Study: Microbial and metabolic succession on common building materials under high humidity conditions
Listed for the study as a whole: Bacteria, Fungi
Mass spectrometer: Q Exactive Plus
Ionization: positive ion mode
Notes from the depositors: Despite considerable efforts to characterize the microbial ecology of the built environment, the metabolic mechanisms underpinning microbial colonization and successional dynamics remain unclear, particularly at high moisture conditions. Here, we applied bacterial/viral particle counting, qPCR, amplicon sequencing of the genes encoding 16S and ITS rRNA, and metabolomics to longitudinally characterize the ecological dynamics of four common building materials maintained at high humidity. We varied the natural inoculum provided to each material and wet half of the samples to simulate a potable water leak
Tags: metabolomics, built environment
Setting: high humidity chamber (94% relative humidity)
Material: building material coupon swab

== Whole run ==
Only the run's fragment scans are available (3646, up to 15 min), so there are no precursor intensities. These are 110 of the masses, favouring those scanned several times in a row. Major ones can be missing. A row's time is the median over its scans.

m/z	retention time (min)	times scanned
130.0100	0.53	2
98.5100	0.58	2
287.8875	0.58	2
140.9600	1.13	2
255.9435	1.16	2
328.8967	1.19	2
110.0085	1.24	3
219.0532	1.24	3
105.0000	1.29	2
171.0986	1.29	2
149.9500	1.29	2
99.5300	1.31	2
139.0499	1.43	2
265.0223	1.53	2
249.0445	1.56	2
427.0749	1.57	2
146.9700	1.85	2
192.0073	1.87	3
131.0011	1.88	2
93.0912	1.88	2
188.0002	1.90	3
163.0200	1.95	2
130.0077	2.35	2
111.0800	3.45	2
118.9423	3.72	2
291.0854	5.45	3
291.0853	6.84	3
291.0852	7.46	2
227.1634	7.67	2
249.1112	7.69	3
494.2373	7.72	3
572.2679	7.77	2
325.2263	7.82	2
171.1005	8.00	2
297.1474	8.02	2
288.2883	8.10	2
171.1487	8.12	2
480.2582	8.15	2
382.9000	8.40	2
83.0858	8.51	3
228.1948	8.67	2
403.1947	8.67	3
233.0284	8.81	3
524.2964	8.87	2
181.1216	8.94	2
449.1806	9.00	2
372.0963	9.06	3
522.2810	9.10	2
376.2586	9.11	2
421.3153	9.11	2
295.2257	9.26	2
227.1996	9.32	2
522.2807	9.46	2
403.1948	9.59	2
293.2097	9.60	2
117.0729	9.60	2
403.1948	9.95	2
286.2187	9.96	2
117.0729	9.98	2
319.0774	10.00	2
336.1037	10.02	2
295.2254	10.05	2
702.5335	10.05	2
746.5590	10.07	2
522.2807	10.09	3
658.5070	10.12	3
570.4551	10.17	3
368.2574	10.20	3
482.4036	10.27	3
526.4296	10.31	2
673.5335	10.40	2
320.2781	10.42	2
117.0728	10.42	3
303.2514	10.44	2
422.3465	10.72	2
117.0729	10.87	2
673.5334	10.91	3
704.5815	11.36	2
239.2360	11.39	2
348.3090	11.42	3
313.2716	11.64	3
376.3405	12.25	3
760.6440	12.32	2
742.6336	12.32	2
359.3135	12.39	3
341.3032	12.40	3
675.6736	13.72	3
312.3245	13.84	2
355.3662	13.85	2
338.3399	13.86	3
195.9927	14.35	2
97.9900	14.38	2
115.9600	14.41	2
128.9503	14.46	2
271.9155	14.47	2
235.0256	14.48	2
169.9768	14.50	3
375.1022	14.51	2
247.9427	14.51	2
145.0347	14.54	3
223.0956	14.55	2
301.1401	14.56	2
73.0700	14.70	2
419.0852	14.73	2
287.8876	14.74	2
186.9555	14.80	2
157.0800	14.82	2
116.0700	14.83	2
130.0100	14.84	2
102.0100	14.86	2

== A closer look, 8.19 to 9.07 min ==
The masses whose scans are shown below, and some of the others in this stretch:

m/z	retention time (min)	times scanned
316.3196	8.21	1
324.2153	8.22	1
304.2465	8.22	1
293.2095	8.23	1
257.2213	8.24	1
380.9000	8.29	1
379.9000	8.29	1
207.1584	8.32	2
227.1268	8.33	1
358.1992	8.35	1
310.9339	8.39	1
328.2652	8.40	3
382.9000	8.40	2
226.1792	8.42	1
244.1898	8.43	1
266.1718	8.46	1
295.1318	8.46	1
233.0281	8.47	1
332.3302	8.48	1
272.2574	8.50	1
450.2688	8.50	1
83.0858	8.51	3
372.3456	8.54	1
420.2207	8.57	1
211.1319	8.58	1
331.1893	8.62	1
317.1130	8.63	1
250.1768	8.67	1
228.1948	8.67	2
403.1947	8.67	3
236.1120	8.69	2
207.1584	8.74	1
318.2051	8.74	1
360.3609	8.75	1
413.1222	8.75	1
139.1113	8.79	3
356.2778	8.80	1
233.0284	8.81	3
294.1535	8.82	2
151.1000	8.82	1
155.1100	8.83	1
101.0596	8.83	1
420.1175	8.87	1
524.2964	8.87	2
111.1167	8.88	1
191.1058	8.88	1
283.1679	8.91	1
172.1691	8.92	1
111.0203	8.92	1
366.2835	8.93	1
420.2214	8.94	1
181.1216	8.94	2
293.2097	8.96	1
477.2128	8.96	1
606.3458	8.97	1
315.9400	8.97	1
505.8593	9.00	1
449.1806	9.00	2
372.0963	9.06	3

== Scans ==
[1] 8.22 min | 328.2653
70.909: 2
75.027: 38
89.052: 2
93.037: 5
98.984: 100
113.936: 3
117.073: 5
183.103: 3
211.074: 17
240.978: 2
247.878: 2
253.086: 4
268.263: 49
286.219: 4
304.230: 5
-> Best ion formula, uncertain: C19H38NOS+. Another ion of the same compound would help confirm this. Much of the strong signal is not assigned to this ion.

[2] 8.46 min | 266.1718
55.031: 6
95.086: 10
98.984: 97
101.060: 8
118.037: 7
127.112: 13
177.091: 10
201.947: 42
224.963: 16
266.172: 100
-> Likely formula C13H25NO3 ([M+Na]+, ion C13H25NNaO3+). Another ion of the same compound would help confirm this.
Peaks:
95.086 C7H11+ loss of C6H14NNaO3
101.060 C5H9O2+ loss of C8H16NNaO
127.112 C8H15O+ loss of C5H10NNaO2
266.172 C13H25NNaO3+ (precursor)

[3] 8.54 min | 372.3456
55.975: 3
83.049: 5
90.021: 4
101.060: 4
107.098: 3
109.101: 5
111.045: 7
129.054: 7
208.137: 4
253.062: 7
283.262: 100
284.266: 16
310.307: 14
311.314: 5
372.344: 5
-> Ion formula C22H46NO3+; adduct and structure open.
Peaks:
83.049 C5H7O+
101.060 C5H9O2+
109.101 C8H13+
111.045 C6H7O2+
129.054 C6H9O3+
283.262 C18H35O2+ loss of C4H11NO
372.344 C22H46NO3+ (precursor)

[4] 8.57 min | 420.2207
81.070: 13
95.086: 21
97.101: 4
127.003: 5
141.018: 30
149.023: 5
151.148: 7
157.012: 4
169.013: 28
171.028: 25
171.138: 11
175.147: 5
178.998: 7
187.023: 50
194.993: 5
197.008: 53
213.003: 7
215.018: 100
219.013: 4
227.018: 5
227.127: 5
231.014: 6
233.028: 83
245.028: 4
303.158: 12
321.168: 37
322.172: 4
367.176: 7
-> Likely formula C19H30O9 ([M+NH4]+, ion C19H34NO9+).
Peaks:
81.070 C6H9+
95.086 C7H11+
97.101 C7H13+
127.003 C5H3O4+
141.018 C6H5O4+
149.023 C8H5O3+
151.148 C11H19+
157.012 C6H5O5+
169.013 C7H5O5+
171.028 C7H7O5+
171.138 C10H19O2+
175.147 C13H19+
187.023 C7H7O6+
197.008 C8H5O6+
213.003 C8H5O7+
215.018 C8H7O7+
219.013 C7H7O8+
227.018 C9H7O7+
227.127 C12H19O4+ loss of C7H15NO5
231.014 C8H7O8+
233.028 C8H9O8+ loss of C11H25NO
303.158 C18H23O4+
321.168 C18H25O5+
367.176 C19H27O7+ loss of 2 H2O + NH3

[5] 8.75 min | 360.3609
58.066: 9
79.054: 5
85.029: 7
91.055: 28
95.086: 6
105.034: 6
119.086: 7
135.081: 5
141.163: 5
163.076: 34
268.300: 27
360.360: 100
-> Cetalkonium, CCCCCCCCCCCCCCCC[N+](C)(C)Cc1ccccc1 or a close isomer (C25H46N, [M]+).
Peaks:
58.066 C3H8N+
79.054 C6H7+
91.055 C7H7+
95.086 C7H11+
119.086 C9H11+
141.163 C10H21+
268.300 C18H38N+ loss of C7H8
360.360 C25H46N+ (precursor)

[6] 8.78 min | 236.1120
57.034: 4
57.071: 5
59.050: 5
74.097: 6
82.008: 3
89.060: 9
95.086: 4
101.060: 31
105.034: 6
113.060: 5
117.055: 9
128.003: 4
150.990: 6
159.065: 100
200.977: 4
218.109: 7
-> Likely triacetin, CC(=O)OCC(COC(C)=O)OC(C)=O (C9H14O6, [M+NH4]+).
Candidates for C9H14O6 [M+NH4]+, with the chance of each:
triacetin, CC(=O)OCC(COC(C)=O)OC(C)=O 0.72
1,1-diacetyloxypropan-2-yl acetate, CC(=O)OC(C)C(OC(C)=O)OC(C)=O 0.06
not listed 0.22
Peaks:
57.071 C4H9+ loss of C5H9NO6
59.050 C3H7O+ loss of C6H11NO5
89.060 C4H9O2+ loss of C5H9NO4
101.060 C5H9O2+ loss of C4H9NO4
105.034 C7H5O+
113.060 C6H9O2+ loss of C3H9NO4
117.055 C5H9O3+ loss of C4H9NO3
159.065 C7H11O4+ loss of C2H7NO2

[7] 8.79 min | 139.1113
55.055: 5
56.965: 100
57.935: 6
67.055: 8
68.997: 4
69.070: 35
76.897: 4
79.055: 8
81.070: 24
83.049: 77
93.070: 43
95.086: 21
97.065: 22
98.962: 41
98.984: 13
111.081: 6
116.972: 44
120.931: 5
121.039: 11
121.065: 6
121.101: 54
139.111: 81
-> Ion formula C9H15O+; adduct and structure open.
Peaks:
55.055 C4H7+ loss of C5H8O
67.055 C5H7+ loss of C4H8O
69.070 C5H9+ loss of C4H6O
79.055 C6H7+ loss of C3H8O
81.070 C6H9+ loss of C3H6O
83.049 C5H7O+ loss of C4H8
93.070 C7H9+ loss of C2H6O
95.086 C7H11+ loss of C2H4O
97.065 C6H9O+ loss of C3H6
111.081 C7H11O+ loss of C2H4
121.101 C9H13+ loss of H2O
139.111 C9H15O+ (precursor)

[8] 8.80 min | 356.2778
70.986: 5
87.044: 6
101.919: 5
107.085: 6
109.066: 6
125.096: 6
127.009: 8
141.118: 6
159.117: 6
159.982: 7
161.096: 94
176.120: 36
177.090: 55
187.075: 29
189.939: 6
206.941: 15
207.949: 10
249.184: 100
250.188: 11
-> Likely formula C20H34O4 ([M+NH4]+, ion C20H38NO4+).
Candidates for C20H34O4 [M+NH4]+, with the chance of each:
1,4-bis(2-tert-butylperoxypropan-2-yl)benzene, CC(C)(C)OOC(C)(C)c1ccc(C(C)(C)OOC(C)(C)C)cc1 0.33
not listed 0.67
Peaks:
87.044 C4H7O2+
107.085 C8H11+
109.066 C7H9O+
125.096 C8H13O+
159.117 C12H15+
161.096 C11H13O+
176.120 C12H16O+•
177.090 C11H13O2+

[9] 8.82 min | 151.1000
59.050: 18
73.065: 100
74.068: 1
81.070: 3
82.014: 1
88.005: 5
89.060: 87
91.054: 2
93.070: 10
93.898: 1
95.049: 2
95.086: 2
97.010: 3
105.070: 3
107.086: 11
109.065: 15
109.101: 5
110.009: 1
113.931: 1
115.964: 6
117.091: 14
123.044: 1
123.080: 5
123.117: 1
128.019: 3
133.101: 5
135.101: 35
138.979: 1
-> Small ions: 107.086 C8H11+, 93.070 C7H9+.

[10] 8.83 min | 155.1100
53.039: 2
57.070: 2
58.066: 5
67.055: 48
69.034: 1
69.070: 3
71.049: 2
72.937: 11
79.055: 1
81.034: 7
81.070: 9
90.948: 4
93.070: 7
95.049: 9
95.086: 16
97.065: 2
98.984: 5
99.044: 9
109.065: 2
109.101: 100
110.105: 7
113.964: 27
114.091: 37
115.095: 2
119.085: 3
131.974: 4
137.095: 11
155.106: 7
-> Not annotated.

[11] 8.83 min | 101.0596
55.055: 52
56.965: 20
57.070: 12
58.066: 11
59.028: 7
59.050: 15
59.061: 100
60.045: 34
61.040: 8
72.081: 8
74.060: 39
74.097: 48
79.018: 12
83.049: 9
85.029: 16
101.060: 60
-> Ion formula C5H9O2+; adduct and structure open. Much of the strong signal is not assigned to this ion.

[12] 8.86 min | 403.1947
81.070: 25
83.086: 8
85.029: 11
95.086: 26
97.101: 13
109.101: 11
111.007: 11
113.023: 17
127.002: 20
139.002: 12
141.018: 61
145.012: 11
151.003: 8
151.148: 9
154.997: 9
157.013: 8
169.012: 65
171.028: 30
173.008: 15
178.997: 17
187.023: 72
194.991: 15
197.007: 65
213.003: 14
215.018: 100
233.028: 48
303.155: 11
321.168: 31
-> Best ion formula, uncertain: C19H31O9+. Another ion of the same compound would help confirm this.
Peaks:
81.070 C6H9+
83.086 C6H11+
85.029 C4H5O2+
95.086 C7H11+
97.101 C7H13+
109.101 C8H13+
111.007 C5H3O3+
113.023 C5H5O3+
127.002 C5H3O4+
141.018 C6H5O4+
145.012 C5H5O5+
151.148 C11H19+
157.013 C6H5O5+
169.012 C7H5O5+
171.028 C7H7O5+
173.008 C6H5O6+
187.023 C7H7O6+
197.007 C8H5O6+
213.003 C8H5O7+
215.018 C8H7O7+ loss of C11H24O2
233.028 C8H9O8+ loss of C11H22O
321.168 C18H25O5+

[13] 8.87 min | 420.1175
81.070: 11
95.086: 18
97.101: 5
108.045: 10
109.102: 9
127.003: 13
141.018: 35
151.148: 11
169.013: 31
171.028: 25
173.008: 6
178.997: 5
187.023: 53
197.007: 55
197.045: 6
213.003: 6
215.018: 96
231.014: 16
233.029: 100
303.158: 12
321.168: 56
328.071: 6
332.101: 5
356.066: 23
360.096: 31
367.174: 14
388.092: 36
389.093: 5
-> Likely formula C22H17N3O6 ([M+H]+, ion C22H18N3O6+). This scan alone may not settle the call.
Peaks:
81.070 C6H9+
108.045 C6H6NO+
127.003 C5H3O4+
141.018 C6H5O4+
169.013 C7H5O5+
171.028 C7H7O5+
173.008 C6H5O6+
187.023 C7H7O6+
197.007 C8H5O6+
197.045 C9H9O5+
215.018 C6H5N3O6+•
328.071 C19H10N3O3+ loss of C3H8O3
332.101 C19H14N3O3+ loss of C3H4O3
360.096 C20H14N3O4+ loss of C2H4O2
388.092 C21H14N3O5+ loss of CH4O

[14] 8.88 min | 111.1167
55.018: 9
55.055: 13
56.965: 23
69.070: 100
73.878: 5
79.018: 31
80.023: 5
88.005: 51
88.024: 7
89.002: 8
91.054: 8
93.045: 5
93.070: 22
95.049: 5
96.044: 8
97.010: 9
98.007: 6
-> Ion formula C8H15+; adduct and structure open. Possibly formed in the source.

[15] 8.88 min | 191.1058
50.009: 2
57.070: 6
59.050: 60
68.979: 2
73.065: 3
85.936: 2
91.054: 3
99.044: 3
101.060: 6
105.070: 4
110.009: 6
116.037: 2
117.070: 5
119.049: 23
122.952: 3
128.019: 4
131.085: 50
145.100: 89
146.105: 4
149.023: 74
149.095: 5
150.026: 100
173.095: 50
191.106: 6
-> Ion formula C12H15O2+; adduct and structure open.
Peaks:
57.070 C4H9+ loss of C8H6O2
59.050 C3H7O+ loss of C9H8O
101.060 C5H9O2+ loss of C7H6
105.070 C8H9+ loss of C4H6O2
117.070 C9H9+ loss of C3H6O2
119.049 C8H7O+ loss of C4H8O
131.085 C10H11+ loss of C2H4O2
145.100 C11H13+ loss of CH2O2
149.095 C10H13O+ loss of C2H2O
173.095 C12H13O+ loss of H2O
191.106 C12H15O2+ (precursor)

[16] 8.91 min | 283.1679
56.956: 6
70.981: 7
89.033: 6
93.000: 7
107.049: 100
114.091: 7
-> Best ion formula, uncertain: C19H23O2+.
Peaks:
107.049 C7H7O+ loss of C12H16O

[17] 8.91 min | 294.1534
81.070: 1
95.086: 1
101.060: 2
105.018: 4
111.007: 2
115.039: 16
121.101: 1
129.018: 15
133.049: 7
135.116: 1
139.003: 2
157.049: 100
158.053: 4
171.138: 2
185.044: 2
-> Likely Triethyl citrate, CCOC(=O)CC(O)(CC(=O)OCC)C(=O)OCC (C12H20O7, [M+NH4]+).
Candidates for C12H20O7 [M+NH4]+, with the chance of each:
Triethyl citrate, CCOC(=O)CC(O)(CC(=O)OCC)C(=O)OCC 0.88
not listed 0.12
Peaks:
105.018 C3H5O4+ loss of C9H19NO3
115.039 C5H7O3+ loss of C7H17NO4
129.018 C5H5O4+
133.049 C5H9O4+ loss of C7H15NO3
157.049 C7H9O4+

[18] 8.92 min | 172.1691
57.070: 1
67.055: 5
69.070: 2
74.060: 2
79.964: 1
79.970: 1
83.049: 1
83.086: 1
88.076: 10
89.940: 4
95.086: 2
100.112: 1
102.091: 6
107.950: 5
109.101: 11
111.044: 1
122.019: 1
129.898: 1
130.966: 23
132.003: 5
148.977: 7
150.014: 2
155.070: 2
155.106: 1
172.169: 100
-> Likely formula C10H21NO ([M+H]+, ion C10H22NO+).

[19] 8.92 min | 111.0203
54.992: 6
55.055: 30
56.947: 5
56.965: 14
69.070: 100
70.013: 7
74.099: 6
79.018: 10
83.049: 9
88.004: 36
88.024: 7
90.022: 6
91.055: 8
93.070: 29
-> Not annotated.

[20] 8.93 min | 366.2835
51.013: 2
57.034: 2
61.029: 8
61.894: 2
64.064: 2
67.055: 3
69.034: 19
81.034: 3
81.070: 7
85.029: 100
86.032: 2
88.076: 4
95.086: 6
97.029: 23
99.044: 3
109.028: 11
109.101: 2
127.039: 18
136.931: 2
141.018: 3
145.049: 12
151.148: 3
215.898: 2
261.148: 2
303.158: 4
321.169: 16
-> [M+NH4]+ of C18H36O6; probably Lauryl glucoside, CCCCCCCCCCCCOC1OC(CO)C(O)C(O)C1O or a near isomer. Class: Fatty Acyls.
Peaks:
61.029 C2H5O2+
69.034 C4H5O+
81.070 C6H9+
85.029 C4H5O2+
95.086 C7H11+
97.029 C5H5O2+
109.028 C6H5O2+
127.039 C6H7O3+
145.049 C6H9O4+

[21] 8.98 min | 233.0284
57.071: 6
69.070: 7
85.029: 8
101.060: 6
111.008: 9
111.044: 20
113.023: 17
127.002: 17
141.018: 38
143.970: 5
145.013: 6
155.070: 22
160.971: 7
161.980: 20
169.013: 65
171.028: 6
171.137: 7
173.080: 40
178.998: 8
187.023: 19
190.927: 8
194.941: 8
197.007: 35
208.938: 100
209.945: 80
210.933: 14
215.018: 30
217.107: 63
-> Best ion formula, uncertain: C8H9O8+. Much of the strong signal is not assigned to this ion.

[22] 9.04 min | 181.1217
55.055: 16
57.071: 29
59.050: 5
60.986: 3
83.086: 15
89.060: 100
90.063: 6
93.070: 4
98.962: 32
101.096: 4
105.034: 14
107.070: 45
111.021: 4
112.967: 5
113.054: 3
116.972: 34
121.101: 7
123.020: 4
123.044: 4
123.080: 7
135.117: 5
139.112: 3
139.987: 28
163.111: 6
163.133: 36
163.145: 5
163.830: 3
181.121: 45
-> Likely formula C11H16O2 ([M+H]+, ion C11H17O2+).

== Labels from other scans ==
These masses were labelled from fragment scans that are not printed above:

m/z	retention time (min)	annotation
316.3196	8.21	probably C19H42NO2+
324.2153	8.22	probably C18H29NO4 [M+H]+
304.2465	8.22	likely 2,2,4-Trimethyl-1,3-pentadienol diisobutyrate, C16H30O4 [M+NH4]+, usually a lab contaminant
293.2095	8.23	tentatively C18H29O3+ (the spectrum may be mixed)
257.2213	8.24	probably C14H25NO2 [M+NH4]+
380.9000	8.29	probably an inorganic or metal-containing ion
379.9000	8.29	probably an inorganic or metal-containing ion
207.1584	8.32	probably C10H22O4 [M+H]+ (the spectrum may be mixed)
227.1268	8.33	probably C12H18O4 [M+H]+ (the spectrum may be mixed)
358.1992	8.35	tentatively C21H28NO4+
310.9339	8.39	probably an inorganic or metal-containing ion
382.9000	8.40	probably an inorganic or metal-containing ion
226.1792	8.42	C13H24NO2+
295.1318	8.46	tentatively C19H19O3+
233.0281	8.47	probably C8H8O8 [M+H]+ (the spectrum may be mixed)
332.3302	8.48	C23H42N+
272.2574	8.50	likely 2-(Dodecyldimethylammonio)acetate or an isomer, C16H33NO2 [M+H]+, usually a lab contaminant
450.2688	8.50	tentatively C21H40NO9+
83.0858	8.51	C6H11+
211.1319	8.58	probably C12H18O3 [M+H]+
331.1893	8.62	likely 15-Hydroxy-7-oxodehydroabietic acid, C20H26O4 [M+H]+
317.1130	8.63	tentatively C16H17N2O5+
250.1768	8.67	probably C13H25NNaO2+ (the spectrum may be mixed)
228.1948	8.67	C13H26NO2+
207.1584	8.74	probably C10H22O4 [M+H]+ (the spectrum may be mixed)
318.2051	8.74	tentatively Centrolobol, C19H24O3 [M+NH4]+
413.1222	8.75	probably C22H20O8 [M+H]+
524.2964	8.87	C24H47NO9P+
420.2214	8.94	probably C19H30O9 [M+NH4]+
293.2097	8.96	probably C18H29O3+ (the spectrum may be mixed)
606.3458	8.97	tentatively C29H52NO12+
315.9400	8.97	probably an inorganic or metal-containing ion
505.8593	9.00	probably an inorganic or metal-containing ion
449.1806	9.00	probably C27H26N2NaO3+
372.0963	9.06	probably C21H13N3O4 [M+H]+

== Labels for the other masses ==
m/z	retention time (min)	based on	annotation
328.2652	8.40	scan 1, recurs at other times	tentatively C19H38NOS+ (the spectrum may be mixed) (perhaps background, or a peak's tail)
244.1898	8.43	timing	probably [M+H]+ of the molecule that gives 266.1718 (C13H25NO3)
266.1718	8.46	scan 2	probably C13H25NO3 [M+Na]+
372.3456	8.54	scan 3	C22H46NO3+
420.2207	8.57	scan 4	probably C19H30O9 [M+NH4]+
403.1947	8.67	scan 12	tentatively C19H31O9+
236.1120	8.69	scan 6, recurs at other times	likely triacetin, C9H14O6 [M+NH4]+ (perhaps background, or a peak's tail)
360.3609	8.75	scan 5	Cetalkonium or an isomer, C25H46N [M]+, usually a lab contaminant
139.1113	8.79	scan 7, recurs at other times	C9H15O+ (perhaps background, or a peak's tail)
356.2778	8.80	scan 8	probably C20H34O4 [M+NH4]+
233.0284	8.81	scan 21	tentatively C8H9O8+ (the spectrum may be mixed)
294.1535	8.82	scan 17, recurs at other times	likely Triethyl citrate, C12H20O7 [M+NH4]+, usually a lab contaminant (perhaps background, or a peak's tail)
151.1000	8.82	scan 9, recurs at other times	not assigned (perhaps background, or a peak's tail)
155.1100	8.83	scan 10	not assigned
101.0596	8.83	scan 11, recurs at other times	probably C5H9O2+ (the spectrum may be mixed) (perhaps background, or a peak's tail)
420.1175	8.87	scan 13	probably C22H17N3O6 [M+H]+
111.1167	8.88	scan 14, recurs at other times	probably C8H15+ (perhaps background, or a peak's tail)
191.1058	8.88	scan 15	C12H15O2+
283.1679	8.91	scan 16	tentatively C19H23O2+
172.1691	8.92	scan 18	probably C10H21NO [M+H]+
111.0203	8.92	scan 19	not assigned
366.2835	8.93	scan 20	likely Lauryl glucoside or an isomer, C18H36O6 [M+NH4]+, usually a lab contaminant
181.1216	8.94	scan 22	probably C11H16O2 [M+H]+
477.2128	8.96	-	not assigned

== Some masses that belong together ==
- At 8.46 min, 2 masses probably come from one molecule, C13H25NO3: 266.1718 [M+Na]+ and 244.1898 [M+H]+.